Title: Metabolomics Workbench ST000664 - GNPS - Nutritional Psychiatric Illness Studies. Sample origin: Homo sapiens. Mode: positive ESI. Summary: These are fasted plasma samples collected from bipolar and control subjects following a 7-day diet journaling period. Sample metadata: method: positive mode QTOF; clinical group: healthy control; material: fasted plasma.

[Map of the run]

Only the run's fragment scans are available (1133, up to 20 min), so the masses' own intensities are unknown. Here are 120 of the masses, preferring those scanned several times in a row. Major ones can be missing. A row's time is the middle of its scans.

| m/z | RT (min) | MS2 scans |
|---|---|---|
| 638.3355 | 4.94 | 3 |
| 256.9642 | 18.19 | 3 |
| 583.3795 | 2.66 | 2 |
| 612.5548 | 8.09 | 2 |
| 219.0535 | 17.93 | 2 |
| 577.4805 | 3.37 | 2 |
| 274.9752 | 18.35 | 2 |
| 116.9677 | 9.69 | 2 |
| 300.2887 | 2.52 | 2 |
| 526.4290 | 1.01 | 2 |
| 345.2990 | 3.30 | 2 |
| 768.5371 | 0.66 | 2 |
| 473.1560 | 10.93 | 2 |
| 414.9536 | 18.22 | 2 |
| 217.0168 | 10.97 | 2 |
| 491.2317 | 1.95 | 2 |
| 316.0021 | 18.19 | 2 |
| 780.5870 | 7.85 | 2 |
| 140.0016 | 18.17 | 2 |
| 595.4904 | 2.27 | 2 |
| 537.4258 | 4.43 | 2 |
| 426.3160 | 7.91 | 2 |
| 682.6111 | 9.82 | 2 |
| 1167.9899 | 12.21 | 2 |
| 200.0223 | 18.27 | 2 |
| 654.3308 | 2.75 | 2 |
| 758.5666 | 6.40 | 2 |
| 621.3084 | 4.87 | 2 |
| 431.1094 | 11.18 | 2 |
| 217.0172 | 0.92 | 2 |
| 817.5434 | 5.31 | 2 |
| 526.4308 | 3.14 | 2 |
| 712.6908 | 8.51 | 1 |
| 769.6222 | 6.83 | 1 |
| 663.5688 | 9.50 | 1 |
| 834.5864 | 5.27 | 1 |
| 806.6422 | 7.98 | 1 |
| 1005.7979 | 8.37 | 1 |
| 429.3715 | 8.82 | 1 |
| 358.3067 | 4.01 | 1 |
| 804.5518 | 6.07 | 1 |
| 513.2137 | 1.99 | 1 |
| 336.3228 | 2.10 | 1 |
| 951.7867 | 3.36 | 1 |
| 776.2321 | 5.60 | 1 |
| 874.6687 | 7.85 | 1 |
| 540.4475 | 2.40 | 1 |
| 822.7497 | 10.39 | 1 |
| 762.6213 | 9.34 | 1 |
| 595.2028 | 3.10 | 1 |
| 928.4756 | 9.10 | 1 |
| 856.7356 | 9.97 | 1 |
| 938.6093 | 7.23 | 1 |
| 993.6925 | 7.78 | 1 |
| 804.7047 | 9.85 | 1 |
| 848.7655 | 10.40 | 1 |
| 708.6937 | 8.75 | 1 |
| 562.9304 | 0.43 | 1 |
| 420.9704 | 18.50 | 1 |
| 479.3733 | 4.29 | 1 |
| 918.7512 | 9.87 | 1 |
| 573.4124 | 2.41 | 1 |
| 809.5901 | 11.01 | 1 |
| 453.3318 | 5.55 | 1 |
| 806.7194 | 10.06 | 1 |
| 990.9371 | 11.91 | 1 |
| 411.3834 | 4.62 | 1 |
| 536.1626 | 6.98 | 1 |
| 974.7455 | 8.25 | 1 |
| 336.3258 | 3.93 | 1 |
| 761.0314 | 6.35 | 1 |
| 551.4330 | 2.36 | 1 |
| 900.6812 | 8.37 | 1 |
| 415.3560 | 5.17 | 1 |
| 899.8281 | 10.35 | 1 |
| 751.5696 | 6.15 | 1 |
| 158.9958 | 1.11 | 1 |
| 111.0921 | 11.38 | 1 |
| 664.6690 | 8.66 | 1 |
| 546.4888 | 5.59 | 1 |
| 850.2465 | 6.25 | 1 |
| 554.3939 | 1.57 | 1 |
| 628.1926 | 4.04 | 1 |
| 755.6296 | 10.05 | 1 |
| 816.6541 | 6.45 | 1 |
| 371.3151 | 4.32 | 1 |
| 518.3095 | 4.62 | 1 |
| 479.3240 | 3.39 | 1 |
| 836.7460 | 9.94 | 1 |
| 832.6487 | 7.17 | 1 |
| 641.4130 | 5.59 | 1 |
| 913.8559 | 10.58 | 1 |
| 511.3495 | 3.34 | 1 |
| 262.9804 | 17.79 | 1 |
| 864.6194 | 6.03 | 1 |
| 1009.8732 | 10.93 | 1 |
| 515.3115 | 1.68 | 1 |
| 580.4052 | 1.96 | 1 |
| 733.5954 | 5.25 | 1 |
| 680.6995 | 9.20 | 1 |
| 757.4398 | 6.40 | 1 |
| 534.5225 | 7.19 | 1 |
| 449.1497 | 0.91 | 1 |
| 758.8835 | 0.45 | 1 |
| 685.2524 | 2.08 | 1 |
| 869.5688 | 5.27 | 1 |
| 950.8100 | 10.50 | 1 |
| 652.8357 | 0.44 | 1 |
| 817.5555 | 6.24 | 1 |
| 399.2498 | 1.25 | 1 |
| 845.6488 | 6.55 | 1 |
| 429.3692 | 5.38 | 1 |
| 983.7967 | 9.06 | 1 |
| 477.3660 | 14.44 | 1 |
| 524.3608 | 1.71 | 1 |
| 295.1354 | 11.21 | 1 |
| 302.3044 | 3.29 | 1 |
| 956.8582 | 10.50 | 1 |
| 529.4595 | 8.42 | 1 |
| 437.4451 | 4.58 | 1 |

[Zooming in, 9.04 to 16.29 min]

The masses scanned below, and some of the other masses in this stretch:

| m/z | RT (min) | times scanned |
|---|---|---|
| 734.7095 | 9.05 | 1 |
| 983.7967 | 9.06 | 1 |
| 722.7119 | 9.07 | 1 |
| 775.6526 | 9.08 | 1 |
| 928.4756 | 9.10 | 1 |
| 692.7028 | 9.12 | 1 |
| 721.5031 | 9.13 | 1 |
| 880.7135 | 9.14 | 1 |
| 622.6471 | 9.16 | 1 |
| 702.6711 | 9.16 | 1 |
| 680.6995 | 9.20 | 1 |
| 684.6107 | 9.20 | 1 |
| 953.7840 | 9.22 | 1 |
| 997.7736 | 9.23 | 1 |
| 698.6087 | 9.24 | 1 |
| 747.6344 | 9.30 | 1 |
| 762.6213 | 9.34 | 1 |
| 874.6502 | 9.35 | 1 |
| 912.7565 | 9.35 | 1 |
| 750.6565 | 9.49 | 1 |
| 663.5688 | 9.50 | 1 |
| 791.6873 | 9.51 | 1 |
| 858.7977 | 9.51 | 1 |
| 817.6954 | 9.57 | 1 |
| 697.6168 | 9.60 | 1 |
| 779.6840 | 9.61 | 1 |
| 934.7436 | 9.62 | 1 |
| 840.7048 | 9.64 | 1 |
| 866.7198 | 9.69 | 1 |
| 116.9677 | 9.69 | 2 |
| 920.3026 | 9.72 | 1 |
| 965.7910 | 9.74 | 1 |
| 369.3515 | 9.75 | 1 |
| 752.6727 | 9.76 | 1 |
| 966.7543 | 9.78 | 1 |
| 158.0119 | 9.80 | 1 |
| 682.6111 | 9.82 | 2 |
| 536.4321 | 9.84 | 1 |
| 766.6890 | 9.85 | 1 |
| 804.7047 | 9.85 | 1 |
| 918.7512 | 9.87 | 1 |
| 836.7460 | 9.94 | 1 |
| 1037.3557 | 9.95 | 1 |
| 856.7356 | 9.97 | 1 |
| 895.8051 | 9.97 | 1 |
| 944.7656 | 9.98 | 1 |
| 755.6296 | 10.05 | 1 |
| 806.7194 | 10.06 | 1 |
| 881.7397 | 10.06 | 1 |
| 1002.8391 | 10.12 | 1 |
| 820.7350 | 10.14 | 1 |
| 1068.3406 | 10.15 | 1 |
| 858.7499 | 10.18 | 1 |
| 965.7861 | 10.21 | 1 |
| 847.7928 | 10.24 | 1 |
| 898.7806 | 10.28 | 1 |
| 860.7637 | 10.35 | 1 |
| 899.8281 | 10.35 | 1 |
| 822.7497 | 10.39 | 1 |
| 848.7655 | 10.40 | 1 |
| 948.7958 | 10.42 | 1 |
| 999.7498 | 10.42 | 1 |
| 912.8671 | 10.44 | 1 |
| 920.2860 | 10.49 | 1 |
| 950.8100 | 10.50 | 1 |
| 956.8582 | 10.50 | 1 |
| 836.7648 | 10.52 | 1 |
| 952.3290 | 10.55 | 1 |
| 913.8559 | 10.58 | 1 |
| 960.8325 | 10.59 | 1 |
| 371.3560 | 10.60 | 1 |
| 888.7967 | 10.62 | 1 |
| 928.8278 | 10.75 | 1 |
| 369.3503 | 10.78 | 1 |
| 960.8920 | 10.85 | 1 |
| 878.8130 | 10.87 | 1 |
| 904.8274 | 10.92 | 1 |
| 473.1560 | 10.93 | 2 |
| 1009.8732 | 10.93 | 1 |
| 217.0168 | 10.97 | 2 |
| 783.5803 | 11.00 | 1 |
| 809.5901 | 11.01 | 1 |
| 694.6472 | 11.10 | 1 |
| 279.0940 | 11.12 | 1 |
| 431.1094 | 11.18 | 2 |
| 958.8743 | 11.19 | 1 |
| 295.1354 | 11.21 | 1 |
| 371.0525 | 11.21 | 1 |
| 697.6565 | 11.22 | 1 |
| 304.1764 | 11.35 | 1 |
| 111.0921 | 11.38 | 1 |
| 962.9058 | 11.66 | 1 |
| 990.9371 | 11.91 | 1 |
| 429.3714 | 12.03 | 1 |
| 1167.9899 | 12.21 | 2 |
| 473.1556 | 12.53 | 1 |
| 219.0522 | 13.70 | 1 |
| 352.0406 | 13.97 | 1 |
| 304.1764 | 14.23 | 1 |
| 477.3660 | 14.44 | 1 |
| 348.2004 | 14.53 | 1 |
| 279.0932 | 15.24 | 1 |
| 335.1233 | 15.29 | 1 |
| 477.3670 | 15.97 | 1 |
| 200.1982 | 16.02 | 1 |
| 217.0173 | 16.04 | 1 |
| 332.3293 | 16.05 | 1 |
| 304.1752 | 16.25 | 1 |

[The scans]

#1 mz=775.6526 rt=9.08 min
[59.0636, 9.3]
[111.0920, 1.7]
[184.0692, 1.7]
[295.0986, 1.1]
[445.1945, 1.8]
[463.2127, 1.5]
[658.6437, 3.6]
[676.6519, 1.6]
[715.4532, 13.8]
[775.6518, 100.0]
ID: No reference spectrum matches. No formula scored well. Small ions: 111.0920 C6H11N2+.

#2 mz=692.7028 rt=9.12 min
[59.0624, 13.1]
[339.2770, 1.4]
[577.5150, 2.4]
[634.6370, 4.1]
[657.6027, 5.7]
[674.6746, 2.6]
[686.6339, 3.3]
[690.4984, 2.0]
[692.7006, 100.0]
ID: Reads as inorganic or metal-containing ion. Estimated probability 0.65.

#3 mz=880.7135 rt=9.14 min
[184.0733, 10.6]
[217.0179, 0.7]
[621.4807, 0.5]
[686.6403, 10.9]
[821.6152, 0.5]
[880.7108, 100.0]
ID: Lipid: PC O-44:4 (C52H98NO7P, [M+H]+). Only the total of carbons and double bonds is known.
Peaks:
- 880.7108 = C52H99NO7P+ precursor
- 184.0733 = C5H15NO4P+

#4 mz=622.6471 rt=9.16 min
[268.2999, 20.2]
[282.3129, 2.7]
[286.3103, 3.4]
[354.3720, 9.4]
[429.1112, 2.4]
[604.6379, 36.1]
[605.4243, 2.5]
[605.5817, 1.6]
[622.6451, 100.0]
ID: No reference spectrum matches. Candidate ion formulas, none certain: C41H84NO2+, score 0.96. If right, neutral C41H83NO2, [M+H]+. If C41H84NO2+: peaks explained: 604.6379 C41H82NO+, 354.3720 C23H48NO+, 286.3103 C18H40NO+, 268.2999 C18H38N+.

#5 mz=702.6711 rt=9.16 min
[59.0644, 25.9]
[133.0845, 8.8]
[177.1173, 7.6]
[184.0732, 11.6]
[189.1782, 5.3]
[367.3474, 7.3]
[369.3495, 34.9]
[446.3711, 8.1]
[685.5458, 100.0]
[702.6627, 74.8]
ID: Best ion formula, uncertain: C46H88NO3+. A better scan would help confirm this.

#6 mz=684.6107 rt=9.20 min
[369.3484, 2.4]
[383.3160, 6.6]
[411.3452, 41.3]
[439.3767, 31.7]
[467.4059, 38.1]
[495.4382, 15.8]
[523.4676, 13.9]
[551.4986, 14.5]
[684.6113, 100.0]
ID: [M+NH4]+ of TG 38:0, C41H78O6 (rule-based lipid annotation). Only the total of carbons and double bonds is known.
Peaks:
- 684.6113 = C41H82NO6+ precursor
- 439.3767 = C27H51O4+
- 383.3160 = C23H43O4+

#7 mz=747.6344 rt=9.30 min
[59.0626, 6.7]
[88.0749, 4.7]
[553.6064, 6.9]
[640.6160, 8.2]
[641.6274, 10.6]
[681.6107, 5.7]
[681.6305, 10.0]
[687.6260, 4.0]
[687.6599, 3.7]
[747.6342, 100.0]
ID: Best ion formula, uncertain: C42H88N2O6P+.

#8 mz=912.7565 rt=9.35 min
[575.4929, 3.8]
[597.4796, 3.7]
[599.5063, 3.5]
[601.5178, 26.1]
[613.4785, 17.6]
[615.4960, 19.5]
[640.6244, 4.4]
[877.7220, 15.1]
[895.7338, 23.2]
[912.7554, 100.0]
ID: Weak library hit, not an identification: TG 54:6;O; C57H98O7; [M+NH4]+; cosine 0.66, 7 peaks. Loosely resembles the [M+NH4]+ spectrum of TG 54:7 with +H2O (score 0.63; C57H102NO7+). No formula scored well. Precursor loses NH3 to 895.7338, H2O + NH3 to 877.7220.

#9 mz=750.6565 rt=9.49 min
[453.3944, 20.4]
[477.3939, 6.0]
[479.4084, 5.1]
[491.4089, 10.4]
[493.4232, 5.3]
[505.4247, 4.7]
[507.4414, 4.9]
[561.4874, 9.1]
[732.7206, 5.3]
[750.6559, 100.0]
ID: Lipid: TG 43:2 (C46H84O6, [M+NH4]+).
Peaks:
- 750.6559 = C46H88NO6+ precursor
- 561.4874 = C36H65O4+
- 507.4414 = C32H59O4+
- 505.4247 = C32H57O4+
- 493.4232 = C31H57O4+
- 491.4089 = C31H55O4+
- 479.4084 = C30H55O4+
- 477.3939 = C30H53O4+
- 453.3944 = C28H53O4+

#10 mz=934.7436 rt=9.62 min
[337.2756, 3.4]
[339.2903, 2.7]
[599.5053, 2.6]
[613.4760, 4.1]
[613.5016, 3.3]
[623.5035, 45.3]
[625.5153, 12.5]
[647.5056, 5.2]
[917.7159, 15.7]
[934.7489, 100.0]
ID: C59H100NO7+; most likely C59H96O7 as [M+NH4]+. No structure assigned. Estimated probability 0.88. Likely class: Glycerolipids.
Peaks:
- 934.7489 = C59H100NO7+ precursor
- 647.5056 = C43H67O4+
- 623.5035 = C41H67O4+
- 599.5053 = C39H67O4+
- 339.2903 = C21H39O3+
- 337.2756 = C21H37O3+

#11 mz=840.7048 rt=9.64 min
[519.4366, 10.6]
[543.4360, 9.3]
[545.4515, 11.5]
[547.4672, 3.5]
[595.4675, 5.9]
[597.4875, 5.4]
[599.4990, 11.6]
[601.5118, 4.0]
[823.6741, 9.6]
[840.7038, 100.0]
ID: Composition C53H94NO6+; not identified further. A better scan would help confirm this.

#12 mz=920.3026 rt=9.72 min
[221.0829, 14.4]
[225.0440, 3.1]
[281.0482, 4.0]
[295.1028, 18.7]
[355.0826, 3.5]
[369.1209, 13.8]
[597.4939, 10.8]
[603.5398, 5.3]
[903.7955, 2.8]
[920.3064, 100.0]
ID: Reads as siloxane background ion. A better scan would help confirm this. Estimated probability 0.93.

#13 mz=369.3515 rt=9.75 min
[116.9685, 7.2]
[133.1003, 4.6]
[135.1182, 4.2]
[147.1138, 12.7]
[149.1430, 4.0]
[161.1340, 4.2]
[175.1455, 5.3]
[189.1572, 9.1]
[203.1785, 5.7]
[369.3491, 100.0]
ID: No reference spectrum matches. No formula scored well.

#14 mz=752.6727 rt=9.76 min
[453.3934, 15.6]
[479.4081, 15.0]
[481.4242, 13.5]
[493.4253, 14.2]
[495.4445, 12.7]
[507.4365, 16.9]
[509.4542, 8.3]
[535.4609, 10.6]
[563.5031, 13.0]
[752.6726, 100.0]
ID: Composition C46H90NO6+; not identified further. Estimated probability 1.00. Likely class: Glycerolipids.
Peaks:
- 752.6726 = C46H90NO6+ precursor
- 563.5031 = C36H67O4+
- 535.4609 = C33H61NO4+•
- 493.4253 = C31H57O4+
- 481.4242 = C30H57O4+
- 479.4081 = C30H55O4+
- 453.3934 = C28H53O4+

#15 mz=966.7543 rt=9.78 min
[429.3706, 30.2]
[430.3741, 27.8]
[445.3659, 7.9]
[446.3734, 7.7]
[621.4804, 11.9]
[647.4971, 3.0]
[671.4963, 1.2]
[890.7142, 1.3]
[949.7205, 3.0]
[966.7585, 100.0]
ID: Composition C63H100NO6+; not identified further. A better scan would help confirm this.

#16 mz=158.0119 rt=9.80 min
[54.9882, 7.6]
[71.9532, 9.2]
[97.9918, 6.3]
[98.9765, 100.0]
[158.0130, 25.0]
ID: Reads as inorganic or metal-containing ion. Estimated probability 0.80.

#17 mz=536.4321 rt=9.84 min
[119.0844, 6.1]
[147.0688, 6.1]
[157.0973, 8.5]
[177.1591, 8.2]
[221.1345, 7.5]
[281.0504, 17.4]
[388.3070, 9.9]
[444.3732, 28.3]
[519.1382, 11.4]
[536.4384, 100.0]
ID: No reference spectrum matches. No formula scored well.

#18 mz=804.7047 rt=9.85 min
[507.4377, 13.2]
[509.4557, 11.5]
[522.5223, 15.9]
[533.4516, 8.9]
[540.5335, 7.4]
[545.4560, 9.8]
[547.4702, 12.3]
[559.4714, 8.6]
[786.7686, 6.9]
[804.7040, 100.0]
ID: Composition C50H94NO6+; not identified further. Estimated probability 0.98. Likely class: Glycerolipids.
Peaks:
- 804.7040 = C50H94NO6+ precursor
- 559.4714 = C36H63O4+
- 547.4702 = C35H63O4+
- 545.4560 = C35H61O4+
- 540.5335 = C34H70NO3+
- 509.4557 = C32H61O4+

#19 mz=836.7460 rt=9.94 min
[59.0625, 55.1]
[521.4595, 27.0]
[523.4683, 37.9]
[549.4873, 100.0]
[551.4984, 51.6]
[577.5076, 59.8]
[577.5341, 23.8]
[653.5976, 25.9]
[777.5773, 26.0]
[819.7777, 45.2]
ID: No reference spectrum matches. No formula scored well.

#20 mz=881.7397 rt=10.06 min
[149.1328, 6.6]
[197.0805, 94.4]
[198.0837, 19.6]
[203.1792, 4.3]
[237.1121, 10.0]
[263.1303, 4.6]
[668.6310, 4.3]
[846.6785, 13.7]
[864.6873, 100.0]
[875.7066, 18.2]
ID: Best ion formula, uncertain: C56H98NO6+. The selected precursor is its M+1 isotope peak.

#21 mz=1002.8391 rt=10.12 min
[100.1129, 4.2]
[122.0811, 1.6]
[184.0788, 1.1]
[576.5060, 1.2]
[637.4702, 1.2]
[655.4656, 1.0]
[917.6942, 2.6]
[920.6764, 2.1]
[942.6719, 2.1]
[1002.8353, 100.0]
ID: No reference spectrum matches. No formula scored well. Small ions: 122.0811 C4H12NO3+, 100.1129 C6H14N+.

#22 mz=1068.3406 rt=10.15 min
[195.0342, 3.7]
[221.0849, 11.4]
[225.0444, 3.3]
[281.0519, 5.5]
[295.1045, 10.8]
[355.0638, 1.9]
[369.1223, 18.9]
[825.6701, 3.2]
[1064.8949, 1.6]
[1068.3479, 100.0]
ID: Reads as siloxane background ion. Estimated probability 0.95.

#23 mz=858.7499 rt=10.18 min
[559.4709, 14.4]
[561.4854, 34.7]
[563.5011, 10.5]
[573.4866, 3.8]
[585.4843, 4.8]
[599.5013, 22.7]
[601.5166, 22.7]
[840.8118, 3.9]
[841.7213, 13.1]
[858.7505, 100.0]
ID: Composition C54H100NO6+; not identified further. A better scan would help confirm this.

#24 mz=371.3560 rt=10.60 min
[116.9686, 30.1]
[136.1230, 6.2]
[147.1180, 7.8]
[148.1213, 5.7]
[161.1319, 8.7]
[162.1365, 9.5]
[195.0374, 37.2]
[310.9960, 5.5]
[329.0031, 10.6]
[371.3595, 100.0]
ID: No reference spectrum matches. No formula scored well. Small ions: 161.1319 C12H17+.

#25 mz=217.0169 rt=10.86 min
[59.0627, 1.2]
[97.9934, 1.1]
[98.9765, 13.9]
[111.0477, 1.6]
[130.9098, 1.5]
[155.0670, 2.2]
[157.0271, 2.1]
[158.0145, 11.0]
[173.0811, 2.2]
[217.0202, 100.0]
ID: Likely iron adduct ion: FeC10H11NO+. Estimated probability 0.55.

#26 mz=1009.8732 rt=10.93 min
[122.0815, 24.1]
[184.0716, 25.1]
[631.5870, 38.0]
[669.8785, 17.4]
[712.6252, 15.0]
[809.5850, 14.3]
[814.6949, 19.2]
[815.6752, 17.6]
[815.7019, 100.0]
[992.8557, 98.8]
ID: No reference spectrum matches. No formula scored well. Precursor loses NH3 to 992.8557. Small ions: 122.0815 C4H12NO3+.

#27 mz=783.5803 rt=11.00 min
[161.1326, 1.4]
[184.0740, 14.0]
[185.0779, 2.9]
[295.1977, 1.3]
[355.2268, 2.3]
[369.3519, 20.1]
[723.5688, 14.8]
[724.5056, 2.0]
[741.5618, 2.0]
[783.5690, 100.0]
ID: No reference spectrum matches. No formula scored well. Small ions: 161.1326 C12H17+.

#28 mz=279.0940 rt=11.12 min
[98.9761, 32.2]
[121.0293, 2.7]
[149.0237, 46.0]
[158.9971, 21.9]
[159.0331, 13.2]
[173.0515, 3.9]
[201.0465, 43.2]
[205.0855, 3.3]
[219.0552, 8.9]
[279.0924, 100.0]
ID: Composition C18H16OP+; not identified further.

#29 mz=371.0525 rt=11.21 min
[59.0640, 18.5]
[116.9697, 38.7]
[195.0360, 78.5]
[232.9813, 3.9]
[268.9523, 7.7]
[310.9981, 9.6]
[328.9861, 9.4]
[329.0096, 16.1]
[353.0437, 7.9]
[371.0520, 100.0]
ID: Reads as metal adduct ion. Estimated probability 0.78.

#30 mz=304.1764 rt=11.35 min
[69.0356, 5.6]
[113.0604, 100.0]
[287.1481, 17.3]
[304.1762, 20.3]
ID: [M+NH4]+ of C14H22O6, probably C=C(C)C(=O)OCCOCCOCCOC(=O)C(=C)C. Estimated probability 0.79. Likely class: Carboxylic acids and derivatives.
Ranked candidates for C14H22O6 [M+NH4]+:
- 0.79 C=C(C)C(=O)OCCOCCOCCOC(=O)C(=C)C
- 0.21 something else
Peaks:
- 304.1762 = C14H26NO6+ precursor
- 287.1481 = C14H23O6+
- 113.0604 = C6H9O2+

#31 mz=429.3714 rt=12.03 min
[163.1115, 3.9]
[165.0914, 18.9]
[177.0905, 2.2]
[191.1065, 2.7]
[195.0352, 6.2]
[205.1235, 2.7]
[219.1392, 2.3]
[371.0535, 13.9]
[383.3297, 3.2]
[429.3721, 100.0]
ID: C29H49O2+; most likely C29H48O2 as [M+H]+. No structure assigned. Estimated probability 0.83. Likely class: Prenol lipids.
Ranked candidates for C29H48O2 [M+H]+:
- 0.25 Cc1c(C)c2c(c(C)c1O)CCC(C)(C=CCC(C)CCCC(C)CCCC(C)C)O2
- 0.03 C=C(C)C(CCC(C)CCCC(C)C)CCC1(C)CCc2c(C)c(O)c(C)c(C)c2O1
- 0.72 something else
Peaks:
- 429.3721 = C29H49O2+ precursor
- 383.3297 = C27H43O+
- 219.1392 = C14H19O2+
- 205.1235 = C13H17O2+
- 191.1065 = C12H15O2+
- 177.0905 = C11H13O2+
- 165.0914 = C10H13O2+
- 163.1115 = C11H15O+

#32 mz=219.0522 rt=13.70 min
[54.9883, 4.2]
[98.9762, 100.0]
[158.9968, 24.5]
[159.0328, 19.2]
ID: Reads as metal adduct ion. Estimated probability 0.60.

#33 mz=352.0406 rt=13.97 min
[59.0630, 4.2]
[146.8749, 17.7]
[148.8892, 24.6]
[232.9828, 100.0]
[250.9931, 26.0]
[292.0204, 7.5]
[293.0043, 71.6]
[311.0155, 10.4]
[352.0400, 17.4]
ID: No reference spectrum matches. No formula scored well.

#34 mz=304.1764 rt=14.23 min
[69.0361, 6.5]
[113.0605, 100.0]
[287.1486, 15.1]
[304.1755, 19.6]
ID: [M+NH4]+ of C14H22O6, probably C=C(C)C(=O)OCCOCCOCCOC(=O)C(=C)C. Estimated probability 0.79. Likely class: Carboxylic acids and derivatives.
Ranked candidates for C14H22O6 [M+NH4]+:
- 0.79 C=C(C)C(=O)OCCOCCOCCOC(=O)C(=C)C
- 0.21 something else
Peaks:
- 304.1755 = C14H26NO6+ precursor
- 287.1486 = C14H23O6+
- 113.0605 = C6H9O2+

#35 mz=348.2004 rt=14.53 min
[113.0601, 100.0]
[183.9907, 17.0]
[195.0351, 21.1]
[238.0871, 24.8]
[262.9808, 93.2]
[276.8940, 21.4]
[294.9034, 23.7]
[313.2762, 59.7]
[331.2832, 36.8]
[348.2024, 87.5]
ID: Tentatively Tetraethylene glycol dimethacrylate, C=C(C)C(=O)OCCOCCOCCOCCOC(=O)C(=C)C or a related isomer (C16H26O7, [M+NH4]+). Some main peaks are unassigned, so the spectrum may be mixed.

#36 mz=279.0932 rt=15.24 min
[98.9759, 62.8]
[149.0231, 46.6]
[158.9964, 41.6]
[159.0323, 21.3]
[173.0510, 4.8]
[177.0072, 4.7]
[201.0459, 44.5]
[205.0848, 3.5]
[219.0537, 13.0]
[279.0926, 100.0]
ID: Composition C18H16OP+; not identified further. Some main peaks are unassigned, so the spectrum may be mixed.

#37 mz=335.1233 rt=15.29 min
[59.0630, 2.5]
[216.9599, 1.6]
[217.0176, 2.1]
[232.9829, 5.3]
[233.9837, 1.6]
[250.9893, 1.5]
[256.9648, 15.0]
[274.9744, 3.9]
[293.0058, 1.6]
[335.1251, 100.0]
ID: Best ion formula, uncertain: C19H20NaO4+. This ion alone may not settle the call.

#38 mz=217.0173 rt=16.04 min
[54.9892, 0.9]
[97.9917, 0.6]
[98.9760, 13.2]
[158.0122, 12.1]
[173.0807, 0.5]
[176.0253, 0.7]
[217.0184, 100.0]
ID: Likely iron adduct ion: FeC10H11NO+. Estimated probability 0.55.

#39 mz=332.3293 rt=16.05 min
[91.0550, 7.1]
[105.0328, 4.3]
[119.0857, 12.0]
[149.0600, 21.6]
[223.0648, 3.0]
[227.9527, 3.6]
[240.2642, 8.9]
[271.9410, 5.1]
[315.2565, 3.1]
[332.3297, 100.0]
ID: Best ion formula, uncertain: C23H42N+.

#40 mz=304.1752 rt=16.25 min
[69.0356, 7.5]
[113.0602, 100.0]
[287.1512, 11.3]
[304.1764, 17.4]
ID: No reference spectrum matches. Candidate ion formulas, none certain: C14H26NO6+, score 0.29. Precursor loses NH3 to 287.1512. Small ions: 113.0602 C6H9O2+.

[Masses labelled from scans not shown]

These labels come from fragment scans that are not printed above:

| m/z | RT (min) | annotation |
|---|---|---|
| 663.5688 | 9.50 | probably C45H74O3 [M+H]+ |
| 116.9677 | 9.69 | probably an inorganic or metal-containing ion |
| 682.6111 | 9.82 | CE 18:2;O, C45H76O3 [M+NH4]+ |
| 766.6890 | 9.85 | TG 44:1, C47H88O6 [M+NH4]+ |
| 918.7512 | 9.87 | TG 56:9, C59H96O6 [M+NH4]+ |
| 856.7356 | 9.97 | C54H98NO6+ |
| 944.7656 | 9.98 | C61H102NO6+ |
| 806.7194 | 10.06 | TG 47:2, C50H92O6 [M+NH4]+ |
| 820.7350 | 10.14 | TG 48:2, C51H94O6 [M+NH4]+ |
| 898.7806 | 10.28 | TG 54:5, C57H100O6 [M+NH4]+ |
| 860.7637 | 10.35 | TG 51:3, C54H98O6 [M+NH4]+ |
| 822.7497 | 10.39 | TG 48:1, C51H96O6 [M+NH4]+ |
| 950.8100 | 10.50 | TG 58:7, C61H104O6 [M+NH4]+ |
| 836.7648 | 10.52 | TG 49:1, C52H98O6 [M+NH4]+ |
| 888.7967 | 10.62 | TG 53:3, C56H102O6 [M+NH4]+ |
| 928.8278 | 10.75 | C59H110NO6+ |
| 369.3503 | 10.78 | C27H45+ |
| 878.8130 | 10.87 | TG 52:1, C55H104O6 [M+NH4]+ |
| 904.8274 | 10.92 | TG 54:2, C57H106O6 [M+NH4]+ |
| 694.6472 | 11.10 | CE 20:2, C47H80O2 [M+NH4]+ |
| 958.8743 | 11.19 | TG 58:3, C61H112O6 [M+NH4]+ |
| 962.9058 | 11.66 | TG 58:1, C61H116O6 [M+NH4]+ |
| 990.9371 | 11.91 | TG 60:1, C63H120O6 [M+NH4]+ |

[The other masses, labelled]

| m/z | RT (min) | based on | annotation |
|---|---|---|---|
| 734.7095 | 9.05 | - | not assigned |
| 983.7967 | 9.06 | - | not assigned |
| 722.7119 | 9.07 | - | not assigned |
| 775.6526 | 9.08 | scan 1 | not assigned |
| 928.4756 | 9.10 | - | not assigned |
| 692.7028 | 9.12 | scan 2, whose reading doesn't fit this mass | not assigned |
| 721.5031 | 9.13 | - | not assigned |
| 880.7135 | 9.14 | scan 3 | PC O-44:4, C52H98NO7P [M+H]+ |
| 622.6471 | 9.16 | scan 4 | not assigned |
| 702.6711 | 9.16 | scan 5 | tentatively C46H88NO3+ |
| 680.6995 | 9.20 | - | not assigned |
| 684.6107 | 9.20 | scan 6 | TG 38:0, C41H78O6 [M+NH4]+ |
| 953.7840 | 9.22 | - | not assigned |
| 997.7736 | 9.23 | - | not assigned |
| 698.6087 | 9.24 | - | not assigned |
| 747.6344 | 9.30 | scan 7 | tentatively C42H88N2O6P+ |
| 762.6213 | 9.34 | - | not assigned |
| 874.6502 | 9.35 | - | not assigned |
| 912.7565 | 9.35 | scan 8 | not assigned |
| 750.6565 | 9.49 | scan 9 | TG 43:2, C46H84O6 [M+NH4]+ |
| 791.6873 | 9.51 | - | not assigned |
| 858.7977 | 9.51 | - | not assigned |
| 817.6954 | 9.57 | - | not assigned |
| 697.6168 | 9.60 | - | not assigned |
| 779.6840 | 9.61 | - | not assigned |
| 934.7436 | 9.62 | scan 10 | probably C59H96O7 [M+NH4]+ |
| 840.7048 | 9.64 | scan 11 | probably C53H94NO6+ |
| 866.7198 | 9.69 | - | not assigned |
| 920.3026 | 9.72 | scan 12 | probably a siloxane background ion |
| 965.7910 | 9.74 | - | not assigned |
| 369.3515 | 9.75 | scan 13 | not assigned |
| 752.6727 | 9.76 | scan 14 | C46H90NO6+ |
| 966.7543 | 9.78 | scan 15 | probably C63H100NO6+ |
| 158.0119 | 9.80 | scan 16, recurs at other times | probably an inorganic or metal-containing ion (perhaps background, or a peak's tail) |
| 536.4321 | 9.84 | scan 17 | not assigned |
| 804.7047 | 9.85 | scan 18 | C50H94NO6+ |
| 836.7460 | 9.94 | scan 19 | not assigned |
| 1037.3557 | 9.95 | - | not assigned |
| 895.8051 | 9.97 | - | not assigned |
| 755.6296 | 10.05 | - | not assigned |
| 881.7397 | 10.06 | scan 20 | perhaps an isotope peak of C56H98NO6+ |
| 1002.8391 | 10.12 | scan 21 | not assigned |
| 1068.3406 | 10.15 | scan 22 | probably a siloxane background ion |
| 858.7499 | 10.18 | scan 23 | probably C54H100NO6+ |
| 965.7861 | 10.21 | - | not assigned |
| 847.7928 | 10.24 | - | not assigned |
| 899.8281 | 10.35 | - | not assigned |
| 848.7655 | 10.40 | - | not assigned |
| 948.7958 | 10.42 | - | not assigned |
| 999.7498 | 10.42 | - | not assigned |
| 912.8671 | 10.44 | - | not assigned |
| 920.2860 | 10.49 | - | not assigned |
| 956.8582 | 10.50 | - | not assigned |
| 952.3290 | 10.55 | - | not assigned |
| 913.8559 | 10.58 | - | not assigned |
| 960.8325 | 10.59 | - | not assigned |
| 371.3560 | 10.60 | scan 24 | not assigned |
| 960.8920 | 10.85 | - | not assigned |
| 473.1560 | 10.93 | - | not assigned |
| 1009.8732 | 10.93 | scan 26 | not assigned |
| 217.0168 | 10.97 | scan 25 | probably an iron adduct ion |
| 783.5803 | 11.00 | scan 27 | not assigned |
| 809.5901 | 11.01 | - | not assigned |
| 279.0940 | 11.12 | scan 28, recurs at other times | probably C18H16OP+ (perhaps background, or a peak's tail) |
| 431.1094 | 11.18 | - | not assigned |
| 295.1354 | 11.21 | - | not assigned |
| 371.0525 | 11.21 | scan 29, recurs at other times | probably a metal adduct ion (perhaps background, or a peak's tail) |
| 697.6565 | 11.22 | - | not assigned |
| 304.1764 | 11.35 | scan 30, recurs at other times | likely C=C(C)C(=O)OCCOCCOCCOC(=O)C(=C)C, C14H22O6 [M+NH4]+, usually a lab contaminant (perhaps background, or a peak's tail) |
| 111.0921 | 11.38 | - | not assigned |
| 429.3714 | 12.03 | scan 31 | probably C29H48O2 [M+H]+ |
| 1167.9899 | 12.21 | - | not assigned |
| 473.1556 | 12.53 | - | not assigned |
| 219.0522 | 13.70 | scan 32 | probably a metal adduct ion |
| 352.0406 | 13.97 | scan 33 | not assigned |
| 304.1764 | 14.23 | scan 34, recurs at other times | likely C=C(C)C(=O)OCCOCCOCCOC(=O)C(=C)C, C14H22O6 [M+NH4]+, usually a lab contaminant (perhaps background, or a peak's tail) |
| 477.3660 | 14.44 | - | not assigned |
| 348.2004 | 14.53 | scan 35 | tentatively Tetraethylene glycol dimethacrylate or an isomer, C16H26O7 [M+NH4]+ (the spectrum may be mixed), usually a lab contaminant |
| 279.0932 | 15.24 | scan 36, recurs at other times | probably C18H16OP+ (the spectrum may be mixed) (perhaps background, or a peak's tail) |
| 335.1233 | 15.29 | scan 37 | tentatively C19H20NaO4+ |
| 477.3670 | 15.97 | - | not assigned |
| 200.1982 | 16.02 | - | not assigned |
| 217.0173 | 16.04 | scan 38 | probably an iron adduct ion |
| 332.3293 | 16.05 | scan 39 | tentatively C23H42N+ |
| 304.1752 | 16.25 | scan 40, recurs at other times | not assigned (perhaps background, or a peak's tail) |